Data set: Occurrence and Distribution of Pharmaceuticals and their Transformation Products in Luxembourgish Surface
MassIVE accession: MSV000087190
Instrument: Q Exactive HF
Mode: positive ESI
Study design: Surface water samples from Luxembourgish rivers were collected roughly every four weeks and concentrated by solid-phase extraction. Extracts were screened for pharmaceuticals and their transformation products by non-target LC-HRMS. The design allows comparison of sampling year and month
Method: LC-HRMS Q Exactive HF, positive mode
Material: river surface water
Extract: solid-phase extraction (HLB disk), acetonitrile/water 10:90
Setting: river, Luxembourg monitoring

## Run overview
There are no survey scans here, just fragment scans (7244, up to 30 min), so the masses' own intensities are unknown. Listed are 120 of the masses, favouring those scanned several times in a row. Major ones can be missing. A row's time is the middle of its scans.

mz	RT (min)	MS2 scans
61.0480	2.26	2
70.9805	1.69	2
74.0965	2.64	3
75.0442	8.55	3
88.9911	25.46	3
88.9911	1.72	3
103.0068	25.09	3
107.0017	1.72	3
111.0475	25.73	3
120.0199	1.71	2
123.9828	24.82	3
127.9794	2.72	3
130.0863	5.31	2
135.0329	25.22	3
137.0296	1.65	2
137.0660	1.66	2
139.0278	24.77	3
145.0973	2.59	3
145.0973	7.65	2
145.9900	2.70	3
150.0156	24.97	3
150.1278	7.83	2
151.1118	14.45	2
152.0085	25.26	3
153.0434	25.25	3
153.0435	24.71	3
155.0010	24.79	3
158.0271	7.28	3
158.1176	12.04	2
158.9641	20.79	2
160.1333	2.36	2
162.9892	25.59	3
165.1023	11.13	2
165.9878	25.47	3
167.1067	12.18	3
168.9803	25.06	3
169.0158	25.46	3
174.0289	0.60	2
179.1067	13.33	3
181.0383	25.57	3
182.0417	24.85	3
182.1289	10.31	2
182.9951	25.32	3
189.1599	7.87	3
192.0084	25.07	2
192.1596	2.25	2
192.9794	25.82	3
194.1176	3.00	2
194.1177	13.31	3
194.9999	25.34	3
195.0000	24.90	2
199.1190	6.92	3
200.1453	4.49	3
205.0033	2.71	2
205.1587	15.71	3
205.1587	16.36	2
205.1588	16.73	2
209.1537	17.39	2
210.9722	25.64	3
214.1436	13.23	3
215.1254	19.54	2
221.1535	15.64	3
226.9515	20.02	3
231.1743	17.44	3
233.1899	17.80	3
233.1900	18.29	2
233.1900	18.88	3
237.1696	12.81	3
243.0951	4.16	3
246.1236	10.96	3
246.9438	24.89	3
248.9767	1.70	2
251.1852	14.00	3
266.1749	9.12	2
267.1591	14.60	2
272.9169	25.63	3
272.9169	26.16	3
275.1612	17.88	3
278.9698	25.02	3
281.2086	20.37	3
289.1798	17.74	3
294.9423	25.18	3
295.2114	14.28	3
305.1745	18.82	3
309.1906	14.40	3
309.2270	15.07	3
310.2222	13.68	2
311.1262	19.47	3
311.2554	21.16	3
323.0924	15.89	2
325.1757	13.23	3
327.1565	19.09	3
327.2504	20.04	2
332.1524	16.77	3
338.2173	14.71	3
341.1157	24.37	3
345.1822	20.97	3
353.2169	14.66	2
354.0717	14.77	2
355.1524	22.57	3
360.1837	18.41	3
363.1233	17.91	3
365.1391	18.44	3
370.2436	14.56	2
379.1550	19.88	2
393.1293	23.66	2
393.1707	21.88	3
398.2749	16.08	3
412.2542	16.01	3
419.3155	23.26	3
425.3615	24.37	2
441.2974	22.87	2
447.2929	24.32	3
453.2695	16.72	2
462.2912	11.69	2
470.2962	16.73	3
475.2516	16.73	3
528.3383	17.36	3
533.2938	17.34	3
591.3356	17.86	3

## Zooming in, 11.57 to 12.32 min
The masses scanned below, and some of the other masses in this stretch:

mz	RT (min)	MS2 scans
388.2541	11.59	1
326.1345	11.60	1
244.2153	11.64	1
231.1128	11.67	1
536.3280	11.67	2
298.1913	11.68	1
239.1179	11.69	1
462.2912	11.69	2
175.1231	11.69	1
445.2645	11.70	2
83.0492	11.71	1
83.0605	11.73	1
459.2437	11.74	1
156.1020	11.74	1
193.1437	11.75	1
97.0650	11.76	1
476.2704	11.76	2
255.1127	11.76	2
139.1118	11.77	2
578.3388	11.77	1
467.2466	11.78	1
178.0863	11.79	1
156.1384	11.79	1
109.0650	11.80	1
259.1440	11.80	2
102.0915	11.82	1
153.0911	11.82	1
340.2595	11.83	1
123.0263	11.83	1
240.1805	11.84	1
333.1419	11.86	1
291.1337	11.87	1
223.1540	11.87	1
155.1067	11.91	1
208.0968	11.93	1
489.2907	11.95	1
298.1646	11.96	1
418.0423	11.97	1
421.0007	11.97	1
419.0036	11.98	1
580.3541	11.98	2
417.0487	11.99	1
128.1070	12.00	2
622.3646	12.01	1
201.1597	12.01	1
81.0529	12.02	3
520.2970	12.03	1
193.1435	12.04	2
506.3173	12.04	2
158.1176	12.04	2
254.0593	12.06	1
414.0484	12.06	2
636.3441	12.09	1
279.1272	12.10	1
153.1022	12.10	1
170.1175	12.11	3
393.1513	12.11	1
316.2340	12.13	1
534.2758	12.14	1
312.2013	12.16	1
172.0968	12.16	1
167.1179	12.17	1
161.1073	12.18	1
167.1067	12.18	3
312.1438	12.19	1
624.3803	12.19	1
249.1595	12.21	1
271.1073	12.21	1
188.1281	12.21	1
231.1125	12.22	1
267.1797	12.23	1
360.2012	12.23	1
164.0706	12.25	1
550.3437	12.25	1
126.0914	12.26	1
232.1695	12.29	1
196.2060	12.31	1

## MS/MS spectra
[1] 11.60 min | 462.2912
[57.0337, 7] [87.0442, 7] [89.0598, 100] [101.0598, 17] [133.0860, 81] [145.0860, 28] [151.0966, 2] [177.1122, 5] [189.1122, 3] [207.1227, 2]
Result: Likely formula C19H40O11 ([M+NH4]+, ion C19H44NO11+). Class: Glycerolipids.
Structure candidates for C19H40O11 [M+NH4]+, most likely first:
OCCOCCOCCOCCOCC(O)COCCOCCOCCOCCO (in silico): 0.06
OCCOCCOCCOCCOCCOCC(O)COCCOCCOCCO (in silico): 0.05
none of these: 0.89

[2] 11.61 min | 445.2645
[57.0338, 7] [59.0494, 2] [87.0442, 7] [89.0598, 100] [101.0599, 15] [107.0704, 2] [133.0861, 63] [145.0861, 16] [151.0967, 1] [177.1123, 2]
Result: Elutes with scan 1, and the two masses fit one molecule, C19H40O11, as [M+NH4]+ there and [M+H]+ here. That would make the ion C19H41O11+.

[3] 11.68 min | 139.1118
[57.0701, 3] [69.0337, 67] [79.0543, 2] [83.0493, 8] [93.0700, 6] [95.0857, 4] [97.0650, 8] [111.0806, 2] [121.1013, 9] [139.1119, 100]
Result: [M+H]+ of Isophorone (C9H14O); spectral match. C1(=O)C=C(C)CC(C)(C)C1. Belongs to Organic oxygen compounds > Organooxygen compounds.

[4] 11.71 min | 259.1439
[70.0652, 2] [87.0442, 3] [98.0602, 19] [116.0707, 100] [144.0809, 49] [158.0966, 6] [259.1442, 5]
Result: Likely formula C15H18N2O2 ([M+H]+, ion C15H19N2O2+).
Structure candidates for C15H18N2O2 [M+H]+, most likely first:
O=C(O)CCCN1CCc2c([nH]c3ccccc23)C1 (in silico): 0.17
none of these: 0.83

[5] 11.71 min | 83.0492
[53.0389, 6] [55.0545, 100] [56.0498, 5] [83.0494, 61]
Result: The ion is C5H7O+. Possibly formed in the source.

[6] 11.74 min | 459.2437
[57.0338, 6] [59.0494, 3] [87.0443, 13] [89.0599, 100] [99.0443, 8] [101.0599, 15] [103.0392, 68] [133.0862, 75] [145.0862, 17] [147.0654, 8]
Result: Ion formula probably C19H39O12+. Another ion of the same compound would help confirm this.

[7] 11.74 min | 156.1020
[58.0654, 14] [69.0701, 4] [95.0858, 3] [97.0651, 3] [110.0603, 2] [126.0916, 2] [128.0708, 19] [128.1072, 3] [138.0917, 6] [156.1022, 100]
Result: The ion is C8H14NO2+.

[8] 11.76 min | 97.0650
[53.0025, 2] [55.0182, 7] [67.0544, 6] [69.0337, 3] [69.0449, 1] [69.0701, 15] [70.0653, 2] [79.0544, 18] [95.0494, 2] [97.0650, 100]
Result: The ion is C6H9O+. Class: Organooxygen compounds.

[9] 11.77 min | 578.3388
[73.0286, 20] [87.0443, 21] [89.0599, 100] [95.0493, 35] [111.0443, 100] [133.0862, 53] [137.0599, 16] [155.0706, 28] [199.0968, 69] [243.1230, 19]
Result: Likely formula C24H48O14 ([M+NH4]+, ion C24H52NO14+). Class: Organooxygen compounds.

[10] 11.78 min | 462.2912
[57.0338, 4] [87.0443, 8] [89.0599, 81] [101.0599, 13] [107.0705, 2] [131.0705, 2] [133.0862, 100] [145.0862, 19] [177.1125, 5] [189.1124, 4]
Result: Likely formula C19H40O11 ([M+NH4]+, ion C19H44NO11+). Class: Glycerolipids.
Structure candidates for C19H40O11 [M+NH4]+, most likely first:
OCCOCCOCCOCCOCC(O)COCCOCCOCCOCCO (in silico): 0.06
OCCOCCOCCOCCOCCOCC(O)COCCOCCOCCO (in silico): 0.05
none of these: 0.89

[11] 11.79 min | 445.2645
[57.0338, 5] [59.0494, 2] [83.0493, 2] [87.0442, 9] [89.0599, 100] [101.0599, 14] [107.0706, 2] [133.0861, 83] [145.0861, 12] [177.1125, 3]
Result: Appears at about the same time as scan 1, and together they fit one molecule, C19H40O11, as [M+NH4]+ there and [M+H]+ here. The ion is then C19H41O11+.

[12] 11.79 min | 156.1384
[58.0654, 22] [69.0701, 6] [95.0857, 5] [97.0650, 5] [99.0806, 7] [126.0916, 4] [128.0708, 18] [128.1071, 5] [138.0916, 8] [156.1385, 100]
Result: The ion is C9H18NO+.

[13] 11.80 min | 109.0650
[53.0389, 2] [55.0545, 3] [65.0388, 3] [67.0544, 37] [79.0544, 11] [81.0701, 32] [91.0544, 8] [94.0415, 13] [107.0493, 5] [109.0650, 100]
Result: The ion is C7H9O+.

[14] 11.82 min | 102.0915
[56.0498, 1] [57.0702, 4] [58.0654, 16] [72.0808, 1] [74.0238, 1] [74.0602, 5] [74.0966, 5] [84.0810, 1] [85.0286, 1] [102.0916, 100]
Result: The ion is C5H12NO+.

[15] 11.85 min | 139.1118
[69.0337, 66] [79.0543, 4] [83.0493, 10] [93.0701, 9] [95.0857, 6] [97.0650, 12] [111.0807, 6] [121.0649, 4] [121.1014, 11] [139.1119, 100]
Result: Tentative: Isophorone (C9H14O, [M+H]+), CC1=CC(=O)CC(C)(C)C1, or a close isomer. Compound class: Organooxygen compounds.

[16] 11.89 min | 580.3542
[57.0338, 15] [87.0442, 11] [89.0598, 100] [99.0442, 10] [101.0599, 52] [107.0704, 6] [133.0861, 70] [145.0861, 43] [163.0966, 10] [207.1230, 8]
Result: Likely formula C24H50O14 ([M+NH4]+, ion C24H54NO14+).
Structure candidates for C24H50O14 [M+NH4]+, most likely first:
OCCOCCOCCOCCOCC(O)COCCOCC(O)COCCOCCOCCOCCO (in silico): 0.12
none of these: 0.88

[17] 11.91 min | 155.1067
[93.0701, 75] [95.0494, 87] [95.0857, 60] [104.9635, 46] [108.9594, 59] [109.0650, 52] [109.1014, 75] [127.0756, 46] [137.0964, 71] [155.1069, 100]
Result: The ion is C9H15O2+.

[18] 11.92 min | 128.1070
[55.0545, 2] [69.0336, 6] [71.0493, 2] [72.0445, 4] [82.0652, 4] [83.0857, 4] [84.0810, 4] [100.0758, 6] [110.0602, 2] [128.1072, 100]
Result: The ion is C7H14NO+.

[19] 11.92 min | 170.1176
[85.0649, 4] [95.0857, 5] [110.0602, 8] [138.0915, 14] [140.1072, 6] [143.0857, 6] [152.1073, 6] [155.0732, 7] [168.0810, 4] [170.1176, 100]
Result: The ion is C9H16NO2+. Another ion of the same compound would help confirm this.

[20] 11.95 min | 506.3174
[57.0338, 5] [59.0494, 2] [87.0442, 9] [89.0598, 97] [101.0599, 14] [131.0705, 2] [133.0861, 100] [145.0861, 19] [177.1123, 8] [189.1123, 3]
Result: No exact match. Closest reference: undecaethylene glycol, OCCOCCOCCOCCOCCOCCOCCOCCOCCOCCOCCO ([M+NH4]+ 520.3328), shifted by -14.0157 (-CH2). So [M+NH4]+ of C21H44O12. Suggests one CH2 fewer (demethylated form or lower homolog). Treat the relationship as a lead only.

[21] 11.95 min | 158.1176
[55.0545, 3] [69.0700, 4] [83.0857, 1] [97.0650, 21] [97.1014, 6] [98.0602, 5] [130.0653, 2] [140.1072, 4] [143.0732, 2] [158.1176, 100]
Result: The ion is C8H16NO2+.

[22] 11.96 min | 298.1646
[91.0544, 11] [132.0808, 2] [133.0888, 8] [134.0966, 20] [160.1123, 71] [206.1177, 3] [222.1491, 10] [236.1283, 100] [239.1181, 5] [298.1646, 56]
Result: Ion formula probably C15H24NO5+.

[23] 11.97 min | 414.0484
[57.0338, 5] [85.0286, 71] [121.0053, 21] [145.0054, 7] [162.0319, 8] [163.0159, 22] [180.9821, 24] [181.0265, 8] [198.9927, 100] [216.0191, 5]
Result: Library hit: Sucralose; C12H19Cl3O8; [M+NH4]+; OC1C(CCl)OC(CCl)(OC2OC(CO)C(Cl)C(O)C2O)C1O. A positional isomer or stereoisomer could give the same spectrum. Class: Organic oxygen compounds > Organooxygen compounds.

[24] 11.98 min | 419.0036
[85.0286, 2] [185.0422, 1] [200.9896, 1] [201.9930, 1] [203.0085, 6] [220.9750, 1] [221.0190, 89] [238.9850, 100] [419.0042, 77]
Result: Sucralose, OCC1OC(OC2(CCl)OC(CCl)C(O)C2O)C(O)C(O)C1Cl or a close isomer (C12H19Cl3O8, [M+Na]+). Class: Organooxygen compounds.
Structure candidates for C12H19Cl3O8 [M+Na]+, most likely first:
Sucralose, OCC1OC(OC2(CCl)OC(CCl)C(O)C2O)C(O)C(O)C1Cl: 0.50
none of these: 0.50

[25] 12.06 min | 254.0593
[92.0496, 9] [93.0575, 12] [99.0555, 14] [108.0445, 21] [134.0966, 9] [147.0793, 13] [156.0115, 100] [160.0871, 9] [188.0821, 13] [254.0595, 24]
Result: Likely formula C10H11N3O3S ([M+H]+, ion C10H12N3O3S+). Class: Benzene and substituted derivatives.

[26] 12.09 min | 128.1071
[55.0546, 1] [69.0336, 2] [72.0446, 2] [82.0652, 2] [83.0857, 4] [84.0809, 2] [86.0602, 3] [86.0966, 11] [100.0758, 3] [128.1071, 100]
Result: The ion is C7H14NO+.

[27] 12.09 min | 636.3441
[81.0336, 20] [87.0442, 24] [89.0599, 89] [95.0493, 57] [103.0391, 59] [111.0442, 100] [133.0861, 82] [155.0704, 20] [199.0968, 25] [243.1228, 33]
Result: Likely formula C26H50O16 ([M+NH4]+, ion C26H54NO16+).

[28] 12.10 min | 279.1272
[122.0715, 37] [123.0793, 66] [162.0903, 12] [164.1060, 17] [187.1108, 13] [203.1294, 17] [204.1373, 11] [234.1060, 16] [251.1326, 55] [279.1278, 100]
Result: Precursor loses CO to 251.1326, CH3NO to 234.1060. Low-mass fragments fit 122.0715 C6H8N3+. Ranked ion formulas (unconfirmed): C13H19N4OS+ 0.82. The first would be C13H18N4OS as [M+H]+. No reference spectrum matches.

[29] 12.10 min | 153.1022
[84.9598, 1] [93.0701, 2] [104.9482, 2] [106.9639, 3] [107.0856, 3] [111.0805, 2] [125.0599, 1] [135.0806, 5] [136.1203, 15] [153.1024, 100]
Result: Likely formula C8H12N2O ([M+H]+, ion C8H13N2O+).

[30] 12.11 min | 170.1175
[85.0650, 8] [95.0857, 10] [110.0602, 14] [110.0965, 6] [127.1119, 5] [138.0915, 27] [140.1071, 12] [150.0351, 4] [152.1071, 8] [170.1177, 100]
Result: The ion is C9H16NO2+.

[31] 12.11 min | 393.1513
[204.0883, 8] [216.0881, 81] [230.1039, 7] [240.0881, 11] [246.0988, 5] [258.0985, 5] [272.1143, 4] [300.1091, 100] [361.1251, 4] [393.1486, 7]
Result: [M+H]+ of C16H20N6O6; best candidate, uncertain: COC(=O)NC(C(=O)OC)C(O)Cc1c(C)nc2n(C)c3nc[nH]c3c(=O)n12. Class: Carboxylic acids and derivatives.
Structure candidates for C16H20N6O6 [M+H]+, most likely first:
COC(=O)NC(C(=O)OC)C(O)Cc1c(C)nc2n(C)c3nc[nH]c3c(=O)n12: 0.67
COC(=O)NC(CC(O)c1c(C)nc2n(C)c3nc[nH]c3c(=O)n12)C(=O)OC (in silico): 0.03
none of these: 0.30

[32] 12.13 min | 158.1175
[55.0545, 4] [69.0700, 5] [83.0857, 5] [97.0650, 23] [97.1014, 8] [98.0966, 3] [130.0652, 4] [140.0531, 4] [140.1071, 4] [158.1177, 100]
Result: Likely formula C8H15NO2 ([M+H]+, ion C8H16NO2+).

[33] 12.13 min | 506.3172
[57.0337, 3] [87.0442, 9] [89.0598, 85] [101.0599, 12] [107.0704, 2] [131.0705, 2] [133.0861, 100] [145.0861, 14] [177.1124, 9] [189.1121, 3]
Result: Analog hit: undecaethylene glycol | OCCOCCOCCOCCOCCOCCOCCOCCOCCOCCOCCO | [M+NH4]+ | delta -14.0157 | -CH2. Formula C21H44O12, [M+NH4]+. Probably one CH2 fewer (demethylated form or lower homolog); the site is not known. Treat the relationship as a lead only.

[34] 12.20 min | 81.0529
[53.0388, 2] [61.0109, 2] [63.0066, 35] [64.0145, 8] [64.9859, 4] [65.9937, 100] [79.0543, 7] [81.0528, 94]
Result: Ion formula probably C5H6N+. The selected precursor is its M+1 isotope peak.

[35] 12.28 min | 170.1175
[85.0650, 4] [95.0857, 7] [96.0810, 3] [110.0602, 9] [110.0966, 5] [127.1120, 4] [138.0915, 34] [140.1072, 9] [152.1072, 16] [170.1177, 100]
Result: The ion is C9H16NO2+.

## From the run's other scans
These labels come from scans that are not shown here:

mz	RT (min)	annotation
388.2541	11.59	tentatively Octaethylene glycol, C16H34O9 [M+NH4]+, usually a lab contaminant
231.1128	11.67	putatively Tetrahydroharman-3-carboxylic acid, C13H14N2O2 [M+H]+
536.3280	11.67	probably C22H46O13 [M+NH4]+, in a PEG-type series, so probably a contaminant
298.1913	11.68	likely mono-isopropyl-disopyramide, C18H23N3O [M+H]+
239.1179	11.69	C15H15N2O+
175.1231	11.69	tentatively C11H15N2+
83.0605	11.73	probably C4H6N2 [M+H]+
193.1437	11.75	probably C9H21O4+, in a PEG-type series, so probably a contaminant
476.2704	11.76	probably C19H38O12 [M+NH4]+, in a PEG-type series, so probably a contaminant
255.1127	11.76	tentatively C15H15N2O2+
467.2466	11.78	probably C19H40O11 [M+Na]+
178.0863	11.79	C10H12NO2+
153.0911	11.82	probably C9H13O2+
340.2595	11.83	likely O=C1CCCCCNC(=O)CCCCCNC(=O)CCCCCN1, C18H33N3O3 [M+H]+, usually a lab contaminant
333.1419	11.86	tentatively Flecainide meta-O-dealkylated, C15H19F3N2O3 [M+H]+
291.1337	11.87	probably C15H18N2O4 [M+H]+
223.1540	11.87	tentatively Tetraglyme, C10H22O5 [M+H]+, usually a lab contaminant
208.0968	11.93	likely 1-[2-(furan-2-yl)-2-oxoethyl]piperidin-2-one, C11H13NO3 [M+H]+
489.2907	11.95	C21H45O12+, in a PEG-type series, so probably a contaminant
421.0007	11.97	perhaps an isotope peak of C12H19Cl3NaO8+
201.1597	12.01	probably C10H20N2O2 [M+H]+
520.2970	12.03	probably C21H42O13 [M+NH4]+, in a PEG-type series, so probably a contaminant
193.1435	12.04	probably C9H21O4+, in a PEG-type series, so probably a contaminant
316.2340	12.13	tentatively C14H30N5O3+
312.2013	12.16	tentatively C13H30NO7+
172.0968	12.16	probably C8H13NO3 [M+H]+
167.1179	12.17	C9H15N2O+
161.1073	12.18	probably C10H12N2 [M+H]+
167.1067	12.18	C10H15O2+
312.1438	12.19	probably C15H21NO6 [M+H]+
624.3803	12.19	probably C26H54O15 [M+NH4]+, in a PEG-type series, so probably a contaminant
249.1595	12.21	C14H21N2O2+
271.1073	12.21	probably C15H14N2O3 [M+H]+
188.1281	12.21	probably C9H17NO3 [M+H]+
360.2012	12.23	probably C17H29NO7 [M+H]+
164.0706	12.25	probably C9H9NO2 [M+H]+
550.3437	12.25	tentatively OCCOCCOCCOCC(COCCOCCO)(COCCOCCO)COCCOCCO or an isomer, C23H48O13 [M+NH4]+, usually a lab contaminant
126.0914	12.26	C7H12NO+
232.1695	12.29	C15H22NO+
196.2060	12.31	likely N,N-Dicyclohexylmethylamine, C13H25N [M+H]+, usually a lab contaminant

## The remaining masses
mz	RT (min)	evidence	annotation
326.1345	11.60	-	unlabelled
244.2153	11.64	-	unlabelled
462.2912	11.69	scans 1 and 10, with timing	probably [M+NH4]+ of the molecule that gives 445.2645 (C19H40O11), in a PEG-type series, so probably a contaminant
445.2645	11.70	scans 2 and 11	probably C19H40O11 [M+H]+, in a PEG-type series, so probably a contaminant
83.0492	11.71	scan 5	C5H7O+
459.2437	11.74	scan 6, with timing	probably [M+H]+ of the molecule that gives 476.2704 (C19H38O12), in a PEG-type series, so probably a contaminant
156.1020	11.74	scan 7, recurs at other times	C8H14NO2+ (perhaps background, or a peak's tail)
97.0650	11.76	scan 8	C6H9O+
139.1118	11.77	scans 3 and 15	putatively Isophorone, C9H14O [M+H]+
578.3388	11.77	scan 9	probably C24H48O14 [M+NH4]+
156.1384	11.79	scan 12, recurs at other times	C9H18NO+ (perhaps background, or a peak's tail)
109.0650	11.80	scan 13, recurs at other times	C7H9O+ (perhaps background, or a peak's tail)
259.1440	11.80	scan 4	probably C15H18N2O2 [M+H]+
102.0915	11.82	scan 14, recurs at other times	C5H12NO+ (perhaps background, or a peak's tail)
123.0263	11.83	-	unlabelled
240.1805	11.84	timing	probably [M+NH4]+ of the molecule that gives 223.1540 (tentatively Tetraglyme), usually a lab contaminant
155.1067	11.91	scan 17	C9H15O2+
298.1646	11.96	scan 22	tentatively C15H24NO5+
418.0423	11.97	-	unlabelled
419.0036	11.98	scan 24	Sucralose or an isomer, C12H19Cl3O8 [M+Na]+
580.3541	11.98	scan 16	probably C24H50O14 [M+NH4]+, in a PEG-type series, so probably a contaminant
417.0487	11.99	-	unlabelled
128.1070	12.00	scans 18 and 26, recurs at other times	C7H14NO+ (perhaps background, or a peak's tail)
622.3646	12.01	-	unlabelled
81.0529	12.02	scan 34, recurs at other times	perhaps an isotope peak of C5H6N+ (perhaps background, or a peak's tail)
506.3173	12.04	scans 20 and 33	probably C21H44O12 [M+NH4]+, in a PEG-type series, so probably a contaminant
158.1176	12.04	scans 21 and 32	probably C8H15NO2 [M+H]+
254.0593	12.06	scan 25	probably C10H11N3O3S [M+H]+
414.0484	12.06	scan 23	putatively Sucralose or an isomer, C12H19Cl3O8 [M+NH4]+
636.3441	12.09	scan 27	probably C26H50O16 [M+NH4]+
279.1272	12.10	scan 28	unlabelled
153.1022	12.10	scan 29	probably C8H12N2O [M+H]+
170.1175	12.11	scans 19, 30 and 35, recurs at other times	probably C9H16NO2+ (perhaps background, or a peak's tail)
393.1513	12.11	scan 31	tentatively COC(=O)NC(C(=O)OC)C(O)Cc1c(C)nc2n(C)c3nc[nH]c3c(=O)n12, C16H20N6O6 [M+H]+
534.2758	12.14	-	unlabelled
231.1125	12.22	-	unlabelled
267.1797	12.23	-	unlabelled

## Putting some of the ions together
- At 11.70 min, 2 masses probably come from one molecule, C19H40O11, in a PEG-type series, so probably a contaminant: 445.2645 [M+H]+ and 462.2912 [M+NH4]+.
- At 11.76 min, 2 masses probably come from one molecule, C19H38O12, in a PEG-type series, so probably a contaminant: 476.2704 [M+NH4]+ and 459.2437 [M+H]+.
- At 11.87 min, 2 masses probably come from one molecule, tentatively Tetraglyme (C10H22O5), usually a lab contaminant: 223.1540 [M+H]+ and 240.1805 [M+NH4]+.